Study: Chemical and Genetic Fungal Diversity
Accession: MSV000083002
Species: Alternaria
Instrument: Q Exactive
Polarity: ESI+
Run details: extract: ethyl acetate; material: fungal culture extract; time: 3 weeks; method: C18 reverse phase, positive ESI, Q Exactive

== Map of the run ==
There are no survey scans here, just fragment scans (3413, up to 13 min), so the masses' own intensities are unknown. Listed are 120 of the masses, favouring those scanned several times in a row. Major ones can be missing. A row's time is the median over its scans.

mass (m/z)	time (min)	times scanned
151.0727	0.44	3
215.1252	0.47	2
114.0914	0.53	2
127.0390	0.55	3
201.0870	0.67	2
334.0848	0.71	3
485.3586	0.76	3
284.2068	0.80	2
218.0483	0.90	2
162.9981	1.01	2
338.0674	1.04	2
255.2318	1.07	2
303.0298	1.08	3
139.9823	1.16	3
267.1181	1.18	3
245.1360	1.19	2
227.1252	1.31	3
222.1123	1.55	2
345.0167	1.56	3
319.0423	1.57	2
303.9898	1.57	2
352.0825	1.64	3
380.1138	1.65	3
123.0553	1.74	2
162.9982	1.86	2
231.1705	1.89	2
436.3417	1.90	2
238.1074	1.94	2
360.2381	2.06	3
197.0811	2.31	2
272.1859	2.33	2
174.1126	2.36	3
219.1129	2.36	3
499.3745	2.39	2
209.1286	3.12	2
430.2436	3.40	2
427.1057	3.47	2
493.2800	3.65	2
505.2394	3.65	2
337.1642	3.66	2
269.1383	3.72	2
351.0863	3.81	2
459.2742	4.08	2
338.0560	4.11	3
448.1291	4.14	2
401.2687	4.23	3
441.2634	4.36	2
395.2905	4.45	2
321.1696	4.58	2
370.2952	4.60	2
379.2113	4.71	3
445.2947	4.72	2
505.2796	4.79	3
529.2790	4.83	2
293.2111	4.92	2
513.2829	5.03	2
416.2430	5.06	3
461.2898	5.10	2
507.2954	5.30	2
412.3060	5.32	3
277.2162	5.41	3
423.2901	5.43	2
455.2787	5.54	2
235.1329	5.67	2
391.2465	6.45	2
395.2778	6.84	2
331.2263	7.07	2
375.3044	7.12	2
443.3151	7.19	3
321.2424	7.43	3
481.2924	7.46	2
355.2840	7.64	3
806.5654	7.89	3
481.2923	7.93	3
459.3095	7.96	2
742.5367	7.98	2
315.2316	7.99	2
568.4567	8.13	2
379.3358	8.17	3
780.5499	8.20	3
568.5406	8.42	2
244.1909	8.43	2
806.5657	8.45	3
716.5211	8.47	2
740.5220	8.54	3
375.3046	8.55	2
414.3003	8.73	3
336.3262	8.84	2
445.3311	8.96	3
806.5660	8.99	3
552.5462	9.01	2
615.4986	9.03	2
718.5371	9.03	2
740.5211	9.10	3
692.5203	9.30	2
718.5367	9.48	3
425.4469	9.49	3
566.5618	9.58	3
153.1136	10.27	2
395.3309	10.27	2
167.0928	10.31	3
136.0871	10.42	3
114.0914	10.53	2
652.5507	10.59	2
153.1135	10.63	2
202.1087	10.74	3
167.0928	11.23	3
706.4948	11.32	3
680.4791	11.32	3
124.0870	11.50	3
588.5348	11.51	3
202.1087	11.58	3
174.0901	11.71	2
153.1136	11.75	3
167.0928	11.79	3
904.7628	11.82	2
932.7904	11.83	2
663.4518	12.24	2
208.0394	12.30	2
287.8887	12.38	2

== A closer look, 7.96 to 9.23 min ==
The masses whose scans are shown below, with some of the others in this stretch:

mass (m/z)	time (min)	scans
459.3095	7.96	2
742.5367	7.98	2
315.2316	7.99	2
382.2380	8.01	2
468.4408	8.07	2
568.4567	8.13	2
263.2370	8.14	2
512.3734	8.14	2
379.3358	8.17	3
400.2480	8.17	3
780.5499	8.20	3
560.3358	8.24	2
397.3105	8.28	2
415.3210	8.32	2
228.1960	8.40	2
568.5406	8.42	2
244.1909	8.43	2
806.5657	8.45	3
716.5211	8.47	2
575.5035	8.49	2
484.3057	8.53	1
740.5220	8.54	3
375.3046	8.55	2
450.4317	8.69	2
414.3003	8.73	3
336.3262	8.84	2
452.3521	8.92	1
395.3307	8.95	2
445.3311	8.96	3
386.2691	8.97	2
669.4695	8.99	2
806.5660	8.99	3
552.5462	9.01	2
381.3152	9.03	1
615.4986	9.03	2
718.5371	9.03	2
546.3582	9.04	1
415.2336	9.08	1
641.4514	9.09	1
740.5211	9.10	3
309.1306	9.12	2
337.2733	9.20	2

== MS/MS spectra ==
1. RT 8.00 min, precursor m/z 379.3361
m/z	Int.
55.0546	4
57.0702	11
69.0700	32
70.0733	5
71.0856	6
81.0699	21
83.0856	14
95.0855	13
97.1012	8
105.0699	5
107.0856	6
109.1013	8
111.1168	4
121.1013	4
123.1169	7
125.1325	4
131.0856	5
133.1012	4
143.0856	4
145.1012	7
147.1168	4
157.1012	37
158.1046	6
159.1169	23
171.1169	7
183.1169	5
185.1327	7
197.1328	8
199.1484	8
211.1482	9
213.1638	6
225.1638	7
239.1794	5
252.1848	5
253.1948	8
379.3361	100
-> The ion is C28H43+. Estimated probability 0.96. Likely class: Steroids and steroid derivatives.
Fragment ions: 379.3361 C28H43+ precursor; 253.1948 C19H25+; 239.1794 C18H23+; 225.1638 C17H21+; 213.1638 C16H21+; 211.1482 C16H19+; 199.1484 C15H19+; 197.1328 C15H17+; 185.1327 C14H17+; 183.1169 C14H15+; 171.1169 C13H15+; 159.1169 C12H15+; 157.1012 C12H13+; 147.1168 C11H15+; 145.1012 C11H13+; 143.0856 C11H11+; 131.0856 C10H11+; 125.1325 C9H17+; 111.1168 C8H15+; 109.1013 C8H13+; 107.0856 C8H11+; 105.0699 C8H9+; 97.1012 C7H13+; 95.0855 C7H11+; 83.0856 C6H11+; 81.0699 C6H9+; 71.0856 C5H11+; 69.0700 C5H9+; 57.0702 C4H9+; 55.0546 C4H7+

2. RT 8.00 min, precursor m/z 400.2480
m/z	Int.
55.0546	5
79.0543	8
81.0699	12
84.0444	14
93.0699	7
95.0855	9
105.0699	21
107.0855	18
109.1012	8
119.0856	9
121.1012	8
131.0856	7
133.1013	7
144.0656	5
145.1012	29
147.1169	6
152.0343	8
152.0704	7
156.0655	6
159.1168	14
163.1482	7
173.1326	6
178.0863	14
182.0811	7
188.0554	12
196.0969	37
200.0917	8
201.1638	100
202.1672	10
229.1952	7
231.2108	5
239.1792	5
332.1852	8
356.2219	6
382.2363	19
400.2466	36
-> Formula C24H33NO4, ion [M+H]+. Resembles Altersetin (CC=CC=CC1C=CC2CC(C)CCC2C1(C)C(O)=C1C(=O)C(C(C)O)N=C1O) but not peak for peak; possibly an isomer. Could also be CC=CC=CC1C=CC2CC(C)CCC2C1(C)C(=O)c1c(O)[nH]c(C(C)O)c1O. (Organoheterocyclic compounds / Pyrrolines).
Fragment ions: 400.2466 C24H34NO4+ precursor; 332.1852 C19H26NO4+; 201.1638 C15H21+; 196.0969 C10H14NO3+; 182.0811 C9H12NO3+; 178.0863 C10H12NO2+; 173.1326 C13H17+; 163.1482 C12H19+; 159.1168 C12H15+; 156.0655 C7H10NO3+; 152.0704 C8H10NO2+; 152.0343 C7H6NO3+; 147.1169 C11H15+; 145.1012 C11H13+; 131.0856 C10H11+; 119.0856 C9H11+; 109.1012 C8H13+; 107.0855 C8H11+; 105.0699 C8H9+; 95.0855 C7H11+; 93.0699 C7H9+; 84.0444 C4H6NO+; 81.0699 C6H9+; 79.0543 C6H7+

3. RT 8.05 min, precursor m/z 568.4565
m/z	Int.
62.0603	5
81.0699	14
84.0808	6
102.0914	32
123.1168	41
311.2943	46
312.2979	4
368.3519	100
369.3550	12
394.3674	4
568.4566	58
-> Likely formula C33H61NO6 ([M+H]+, ion C33H62NO6+). Estimated probability 0.97. Likely class: Fatty Acyls.
Candidates for C33H61NO6 [M+H]+, with the chance of each: CCCCCCCCCCCCCCCCCC(=O)OCCN1C(C)(C)CC(OC(=O)CCC(=O)O)CC1(C)C (in silico) (0.22); none of these (0.78)
Fragment ions: 568.4566 C33H62NO6+ precursor; 394.3674 C25H48NO2+; 368.3519 C23H46NO2+; 311.2943 C20H39O2+; 102.0914 C5H12NO+; 84.0808 C5H10N+; 81.0699 C6H9+; 62.0603 C2H8NO+

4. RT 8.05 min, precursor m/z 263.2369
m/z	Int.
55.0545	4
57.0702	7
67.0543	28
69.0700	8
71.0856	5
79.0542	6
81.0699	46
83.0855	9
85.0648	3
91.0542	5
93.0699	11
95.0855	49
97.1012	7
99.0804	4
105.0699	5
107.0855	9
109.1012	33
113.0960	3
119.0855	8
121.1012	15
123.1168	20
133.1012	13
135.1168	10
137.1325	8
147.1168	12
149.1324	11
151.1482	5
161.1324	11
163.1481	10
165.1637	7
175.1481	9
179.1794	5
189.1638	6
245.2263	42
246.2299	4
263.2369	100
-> The ion is C18H31O+. Estimated probability 1.00. Likely class: Fatty Acyls.
Fragment ions: 263.2369 C18H31O+ precursor; 245.2263 C18H29+; 189.1638 C14H21+; 179.1794 C13H23+; 175.1481 C13H19+; 165.1637 C12H21+; 163.1481 C12H19+; 161.1324 C12H17+; 151.1482 C11H19+; 149.1324 C11H17+; 147.1168 C11H15+; 137.1325 C10H17+; 135.1168 C10H15+; 119.0855 C9H11+; 113.0960 C7H13O+; 109.1012 C8H13+; 107.0855 C8H11+; 105.0699 C8H9+; 99.0804 C6H11O+; 97.1012 C7H13+; 95.0855 C7H11+; 93.0699 C7H9+; 91.0542 C7H7+; 85.0648 C5H9O+; 83.0855 C6H11+; 81.0699 C6H9+; 79.0542 C6H7+; 71.0856 C5H11+; 69.0700 C5H9+; 67.0543 C5H7+; 57.0702 C4H9+; 55.0545 C4H7+

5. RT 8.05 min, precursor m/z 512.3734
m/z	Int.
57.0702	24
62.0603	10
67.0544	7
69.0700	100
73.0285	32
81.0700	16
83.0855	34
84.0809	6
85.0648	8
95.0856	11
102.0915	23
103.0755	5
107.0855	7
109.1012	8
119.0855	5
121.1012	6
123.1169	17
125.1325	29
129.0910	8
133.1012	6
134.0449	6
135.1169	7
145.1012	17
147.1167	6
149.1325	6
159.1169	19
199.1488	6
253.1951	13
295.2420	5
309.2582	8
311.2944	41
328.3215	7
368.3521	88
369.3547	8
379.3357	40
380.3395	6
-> Best ion formula, uncertain: C32H50NO4+. Estimated probability 0.60.
Fragment ions: 379.3357 C28H43+; 328.3215 C20H42NO2+; 311.2944 C20H39O2+; 309.2582 C23H33+; 295.2420 C22H31+; 253.1951 C19H25+; 199.1488 C15H19+; 159.1169 C12H15+; 149.1325 C11H17+; 147.1167 C11H15+; 145.1012 C11H13+; 135.1169 C10H15+; 134.0449 C4H8NO4+; 129.0910 C7H13O2+; 125.1325 C9H17+; 119.0855 C9H11+; 109.1012 C8H13+; 107.0855 C8H11+; 103.0755 C5H11O2+; 102.0915 C5H12NO+; 95.0856 C7H11+; 85.0648 C5H9O+; 84.0809 C5H10N+; 83.0855 C6H11+; 81.0700 C6H9+; 73.0285 C3H5O2+; 69.0700 C5H9+; 67.0544 C5H7+; 62.0603 C2H8NO+; 57.0702 C4H9+

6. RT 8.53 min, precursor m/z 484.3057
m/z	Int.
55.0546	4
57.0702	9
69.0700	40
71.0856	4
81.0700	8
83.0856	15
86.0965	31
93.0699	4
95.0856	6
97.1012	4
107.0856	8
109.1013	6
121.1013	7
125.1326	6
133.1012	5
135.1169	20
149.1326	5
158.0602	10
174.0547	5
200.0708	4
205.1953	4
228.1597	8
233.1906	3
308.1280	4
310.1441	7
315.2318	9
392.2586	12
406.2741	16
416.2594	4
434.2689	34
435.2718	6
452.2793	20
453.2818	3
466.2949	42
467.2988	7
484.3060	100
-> The ion is C29H42NO5+. Estimated probability 1.00.
Fragment ions: 484.3060 C29H42NO5+ precursor; 466.2949 C29H40NO4+; 452.2793 C28H38NO4+; 434.2689 C28H36NO3+; 416.2594 C28H34NO2+; 406.2741 C27H36NO2+; 392.2586 C26H34NO2+; 315.2318 C21H31O2+; 310.1441 C19H20NO3+; 233.1906 C16H25O+; 228.1597 C12H22NO3+; 205.1953 C15H25+; 200.0708 C12H10NO2+; 174.0547 C10H8NO2+; 158.0602 C10H8NO+; 149.1326 C11H17+; 135.1169 C10H15+; 125.1326 C9H17+; 109.1013 C8H13+; 107.0856 C8H11+; 97.1012 C7H13+; 95.0856 C7H11+; 93.0699 C7H9+; 86.0965 C5H12N+; 83.0856 C6H11+; 81.0700 C6H9+; 71.0856 C5H11+; 69.0700 C5H9+; 57.0702 C4H9+; 55.0546 C4H7+

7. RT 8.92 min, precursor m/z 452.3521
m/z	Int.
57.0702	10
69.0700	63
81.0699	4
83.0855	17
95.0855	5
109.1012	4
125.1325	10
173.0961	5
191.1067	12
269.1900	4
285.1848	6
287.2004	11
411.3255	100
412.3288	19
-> The ion is C30H46NO2+. This ion alone may not settle the call. Estimated probability 0.92.
Fragment ions: 411.3255 C28H43O2+; 287.2004 C19H27O2+; 285.1848 C19H25O2+; 269.1900 C19H25O+; 191.1067 C12H15O2+; 173.0961 C12H13O+; 125.1325 C9H17+; 109.1012 C8H13+; 95.0855 C7H11+; 83.0855 C6H11+; 81.0699 C6H9+; 69.0700 C5H9+; 57.0702 C4H9+

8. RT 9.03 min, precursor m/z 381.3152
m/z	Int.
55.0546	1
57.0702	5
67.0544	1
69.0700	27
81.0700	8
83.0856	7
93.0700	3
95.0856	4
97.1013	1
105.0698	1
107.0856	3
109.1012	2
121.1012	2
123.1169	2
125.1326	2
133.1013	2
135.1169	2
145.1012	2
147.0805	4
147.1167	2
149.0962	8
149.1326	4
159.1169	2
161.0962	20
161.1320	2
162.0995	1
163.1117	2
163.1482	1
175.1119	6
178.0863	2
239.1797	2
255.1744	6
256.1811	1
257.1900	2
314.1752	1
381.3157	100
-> Best ion formula, uncertain: C27H41O+. Estimated probability 0.63.
Fragment ions: 381.3157 C27H41O+ precursor; 257.1900 C18H25O+; 255.1744 C18H23O+; 239.1797 C18H23+; 175.1119 C12H15O+; 163.1482 C12H19+; 163.1117 C11H15O+; 161.1320 C12H17+; 161.0962 C11H13O+; 159.1169 C12H15+; 149.1326 C11H17+; 149.0962 C10H13O+; 147.1167 C11H15+; 147.0805 C10H11O+; 145.1012 C11H13+; 135.1169 C10H15+; 125.1326 C9H17+; 109.1012 C8H13+; 107.0856 C8H11+; 105.0698 C8H9+; 97.1013 C7H13+; 95.0856 C7H11+; 93.0700 C7H9+; 83.0856 C6H11+; 81.0700 C6H9+; 69.0700 C5H9+; 67.0544 C5H7+; 57.0702 C4H9+; 55.0546 C4H7+

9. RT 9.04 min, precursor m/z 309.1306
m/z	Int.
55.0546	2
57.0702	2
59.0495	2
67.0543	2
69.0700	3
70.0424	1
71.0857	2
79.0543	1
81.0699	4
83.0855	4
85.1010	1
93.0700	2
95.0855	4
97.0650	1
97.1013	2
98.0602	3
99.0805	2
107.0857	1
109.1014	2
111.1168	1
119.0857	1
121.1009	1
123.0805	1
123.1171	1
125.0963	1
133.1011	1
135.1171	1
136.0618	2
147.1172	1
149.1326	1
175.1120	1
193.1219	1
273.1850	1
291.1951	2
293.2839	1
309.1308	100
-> Likely formula C14H22O6 ([M+Na]+, ion C14H22NaO6+). Estimated probability 0.74.
Fragment ions: 309.1308 C14H22NaO6+ precursor; 193.1219 C12H17O2+; 175.1120 C12H15O+; 149.1326 C11H17+; 147.1172 C11H15+; 135.1171 C10H15+; 125.0963 C8H13O+; 123.0805 C8H11O+; 119.0857 C9H11+; 111.1168 C8H15+; 109.1014 C8H13+; 107.0857 C8H11+; 99.0805 C6H11O+; 97.1013 C7H13+; 97.0650 C6H9O+; 95.0855 C7H11+; 93.0700 C7H9+; 85.1010 C6H13+; 83.0855 C6H11+; 81.0699 C6H9+; 79.0543 C6H7+; 71.0857 C5H11+; 69.0700 C5H9+; 67.0543 C5H7+; 59.0495 C3H7O+; 57.0702 C4H9+; 55.0546 C4H7+

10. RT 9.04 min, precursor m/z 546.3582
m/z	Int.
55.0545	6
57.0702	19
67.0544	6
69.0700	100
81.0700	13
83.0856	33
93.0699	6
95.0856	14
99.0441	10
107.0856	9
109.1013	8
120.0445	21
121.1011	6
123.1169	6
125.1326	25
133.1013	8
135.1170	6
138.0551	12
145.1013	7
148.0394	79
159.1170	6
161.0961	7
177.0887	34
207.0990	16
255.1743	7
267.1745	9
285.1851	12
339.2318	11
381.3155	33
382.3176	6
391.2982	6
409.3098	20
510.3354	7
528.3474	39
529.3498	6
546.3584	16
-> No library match. Tentative formulas, best first: C35H48NO4+ 0.87. If C35H48NO4+: fragments: 528.3474 C35H46NO3+, 510.3354 C35H44NO2+, 409.3098 C28H41O2+, 381.3155 C27H41O+, 339.2318 C23H31O2+, 285.1851 C19H25O2+, 267.1745 C19H23O+, 255.1743 C18H23O+, 161.0961 C11H13O+, 159.1170 C12H15+, 148.0394 C8H6NO2+, 145.1013 C11H13+, 138.0551 C7H8NO2+, 135.1170 C10H15+, 125.1326 C9H17+, 120.0445 C7H6NO+, 109.1013 C8H13+, 107.0856 C8H11+, 99.0441 C5H7O2+, 95.0856 C7H11+, 93.0699 C7H9+, 83.0856 C6H11+, 81.0700 C6H9+, 69.0700 C5H9+, 67.0544 C5H7+, 57.0702 C4H9+, 55.0545 C4H7+. Losses from the precursor: H2O to 528.3474.

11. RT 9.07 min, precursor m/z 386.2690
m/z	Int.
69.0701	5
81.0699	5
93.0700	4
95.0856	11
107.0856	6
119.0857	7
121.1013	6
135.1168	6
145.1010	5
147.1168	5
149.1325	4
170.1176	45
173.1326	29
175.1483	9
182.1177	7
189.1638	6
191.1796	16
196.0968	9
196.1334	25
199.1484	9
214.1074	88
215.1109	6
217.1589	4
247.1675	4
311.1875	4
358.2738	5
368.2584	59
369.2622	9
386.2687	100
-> Likely formula C24H35NO3 ([M+H]+, ion C24H36NO3+). Estimated probability 0.91.
Fragment ions: 386.2687 C24H36NO3+ precursor; 368.2584 C24H34NO2+; 358.2738 C23H36NO2+; 217.1589 C15H21O+; 199.1484 C15H19+; 196.1334 C11H18NO2+; 196.0968 C10H14NO3+; 191.1796 C14H23+; 189.1638 C14H21+; 182.1177 C10H16NO2+; 175.1483 C13H19+; 173.1326 C13H17+; 170.1176 C9H16NO2+; 149.1325 C11H17+; 147.1168 C11H15+; 145.1010 C11H13+; 135.1168 C10H15+; 119.0857 C9H11+; 107.0856 C8H11+; 95.0856 C7H11+; 93.0700 C7H9+; 81.0699 C6H9+; 69.0701 C5H9+

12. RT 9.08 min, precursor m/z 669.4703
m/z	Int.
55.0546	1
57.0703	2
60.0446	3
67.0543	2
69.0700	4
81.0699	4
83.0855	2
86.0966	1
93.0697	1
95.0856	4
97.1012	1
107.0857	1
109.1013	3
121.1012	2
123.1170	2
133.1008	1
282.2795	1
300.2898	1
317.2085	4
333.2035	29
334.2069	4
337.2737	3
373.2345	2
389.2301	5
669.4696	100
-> Best ion formula, uncertain: C39H66NaO7+.
Fragment ions: 669.4696 C39H66NaO7+ precursor; 389.2301 C21H34NaO5+; 373.2345 C21H34NaO4+; 337.2737 C21H37O3+; 333.2035 C18H30NaO4+; 317.2085 C18H30NaO3+; 109.1013 C8H13+; 107.0857 C8H11+; 97.1012 C7H13+; 95.0856 C7H11+; 93.0697 C7H9+; 83.0855 C6H11+; 81.0699 C6H9+; 69.0700 C5H9+; 67.0543 C5H7+; 57.0703 C4H9+; 55.0546 C4H7+

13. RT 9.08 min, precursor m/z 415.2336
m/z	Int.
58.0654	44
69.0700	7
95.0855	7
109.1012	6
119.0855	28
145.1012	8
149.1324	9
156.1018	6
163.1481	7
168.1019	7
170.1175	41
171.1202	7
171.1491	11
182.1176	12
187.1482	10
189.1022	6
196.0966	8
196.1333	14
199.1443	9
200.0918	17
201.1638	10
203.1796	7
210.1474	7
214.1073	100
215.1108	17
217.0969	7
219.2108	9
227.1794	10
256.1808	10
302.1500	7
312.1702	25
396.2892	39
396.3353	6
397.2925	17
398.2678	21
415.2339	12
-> Tentatively Tentoxin, CC(C)CC1NC(=O)C(C)N(C)C(=O)CNC(=O)C(=Cc2ccccc2)N(C)C1=O or a related isomer (C22H30N4O4, [M+H]+). Estimated probability 0.50.
Fragment ions: 415.2339 C22H31N4O4+ precursor; 312.1702 C18H22N3O2+; 302.1500 C16H20N3O3+; 256.1808 C16H22N3+; 227.1794 C17H23+; 219.2108 C16H27+; 217.0969 C12H13N2O2+; 214.1073 C10H16NO4+; 203.1796 C15H23+; 201.1638 C15H21+; 200.0918 C9H14NO4+; 199.1443 C10H19N2O2+; 196.1333 C11H18NO2+; 196.0966 C10H14NO3+; 189.1022 C11H13N2O+; 187.1482 C14H19+; 182.1176 C10H16NO2+; 171.1491 C9H19N2O+; 170.1175 C9H16NO2+; 168.1019 C9H14NO2+; 163.1481 C12H19+; 156.1018 C8H14NO2+; 149.1324 C11H17+; 145.1012 C11H13+; 119.0855 C9H11+; 109.1012 C8H13+; 95.0855 C7H11+; 69.0700 C5H9+; 58.0654 C3H8N+

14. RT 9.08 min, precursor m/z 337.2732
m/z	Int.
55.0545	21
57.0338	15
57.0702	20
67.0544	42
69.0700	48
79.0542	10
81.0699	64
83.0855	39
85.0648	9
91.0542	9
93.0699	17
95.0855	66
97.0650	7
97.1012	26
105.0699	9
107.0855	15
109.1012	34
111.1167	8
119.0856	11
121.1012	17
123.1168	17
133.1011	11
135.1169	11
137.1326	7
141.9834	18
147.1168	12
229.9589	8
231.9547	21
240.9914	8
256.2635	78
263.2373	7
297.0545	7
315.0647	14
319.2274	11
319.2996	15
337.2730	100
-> The ion is C21H37O3+. Estimated probability 1.00.
Fragment ions: 337.2730 C21H37O3+ precursor; 263.2373 C18H31O+; 147.1168 C11H15+; 137.1326 C10H17+; 135.1169 C10H15+; 119.0856 C9H11+; 111.1167 C8H15+; 109.1012 C8H13+; 107.0855 C8H11+; 105.0699 C8H9+; 97.1012 C7H13+; 97.0650 C6H9O+; 95.0855 C7H11+; 93.0699 C7H9+; 91.0542 C7H7+; 85.0648 C5H9O+; 83.0855 C6H11+; 81.0699 C6H9+; 79.0542 C6H7+; 69.0700 C5H9+; 67.0544 C5H7+; 57.0702 C4H9+; 57.0338 C3H5O+; 55.0545 C4H7+

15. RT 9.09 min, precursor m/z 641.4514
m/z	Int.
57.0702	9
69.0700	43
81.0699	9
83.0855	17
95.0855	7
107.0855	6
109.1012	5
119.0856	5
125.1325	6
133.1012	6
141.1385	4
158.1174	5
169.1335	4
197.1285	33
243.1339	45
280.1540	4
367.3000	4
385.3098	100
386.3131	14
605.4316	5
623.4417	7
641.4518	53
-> Best ion formula, uncertain: C38H61N2O6+. Estimated probability 0.82.
Fragment ions: 641.4518 C38H61N2O6+ precursor; 623.4417 C38H59N2O5+; 605.4316 C38H57N2O4+; 385.3098 C26H41O2+; 367.3000 C26H39O+; 280.1540 C15H22NO4+; 243.1339 C11H19N2O4+; 197.1285 C10H17N2O2+; 169.1335 C9H17N2O+; 158.1174 C8H16NO2+; 141.1385 C8H17N2+; 125.1325 C9H17+; 119.0856 C9H11+; 109.1012 C8H13+; 107.0855 C8H11+; 95.0855 C7H11+; 83.0855 C6H11+; 81.0699 C6H9+; 69.0700 C5H9+; 57.0702 C4H9+

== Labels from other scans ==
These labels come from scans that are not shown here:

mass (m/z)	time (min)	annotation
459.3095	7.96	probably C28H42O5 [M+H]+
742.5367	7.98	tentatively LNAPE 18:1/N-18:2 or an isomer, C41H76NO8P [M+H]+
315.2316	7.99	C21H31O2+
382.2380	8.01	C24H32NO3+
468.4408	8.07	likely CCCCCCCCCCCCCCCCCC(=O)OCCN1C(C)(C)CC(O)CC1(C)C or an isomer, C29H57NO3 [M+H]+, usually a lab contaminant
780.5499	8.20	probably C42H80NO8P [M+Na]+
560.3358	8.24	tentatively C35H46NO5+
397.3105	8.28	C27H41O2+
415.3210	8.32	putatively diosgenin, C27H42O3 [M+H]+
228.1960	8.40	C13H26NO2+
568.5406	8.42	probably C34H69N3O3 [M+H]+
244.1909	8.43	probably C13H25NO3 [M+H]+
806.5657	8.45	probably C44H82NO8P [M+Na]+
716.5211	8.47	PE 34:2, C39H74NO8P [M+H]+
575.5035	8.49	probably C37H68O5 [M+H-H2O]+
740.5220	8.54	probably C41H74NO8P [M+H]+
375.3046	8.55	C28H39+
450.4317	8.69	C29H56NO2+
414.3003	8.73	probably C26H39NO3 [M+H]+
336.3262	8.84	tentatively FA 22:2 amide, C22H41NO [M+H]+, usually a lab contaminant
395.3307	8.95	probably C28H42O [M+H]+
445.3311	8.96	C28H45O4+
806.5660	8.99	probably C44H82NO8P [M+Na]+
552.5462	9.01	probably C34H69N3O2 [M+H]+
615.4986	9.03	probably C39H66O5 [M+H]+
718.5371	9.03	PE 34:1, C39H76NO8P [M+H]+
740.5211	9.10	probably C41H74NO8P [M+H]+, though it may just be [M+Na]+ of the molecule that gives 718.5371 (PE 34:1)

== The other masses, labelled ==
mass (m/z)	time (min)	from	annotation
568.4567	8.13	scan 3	probably C33H61NO6 [M+H]+
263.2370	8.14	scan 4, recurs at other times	C18H31O+ (perhaps background, or a peak's tail)
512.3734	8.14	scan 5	tentatively C32H50NO4+
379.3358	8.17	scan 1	C28H43+
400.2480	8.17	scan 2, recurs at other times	tentatively Altersetin or an isomer, C24H33NO4 [M+H]+ (perhaps background, or a peak's tail)
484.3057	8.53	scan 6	C29H42NO5+
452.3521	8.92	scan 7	probably C30H46NO2+
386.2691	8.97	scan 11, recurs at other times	probably C24H35NO3 [M+H]+ (perhaps background, or a peak's tail)
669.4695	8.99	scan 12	tentatively C39H66NaO7+
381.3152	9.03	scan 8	tentatively C27H41O+
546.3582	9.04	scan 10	unknown
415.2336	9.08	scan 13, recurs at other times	tentatively Tentoxin or an isomer, C22H30N4O4 [M+H]+ (perhaps background, or a peak's tail)
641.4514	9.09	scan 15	tentatively C38H61N2O6+
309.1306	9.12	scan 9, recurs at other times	probably C14H22O6 [M+Na]+ (perhaps background, or a peak's tail)
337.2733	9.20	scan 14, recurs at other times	C21H37O3+ (perhaps background, or a peak's tail)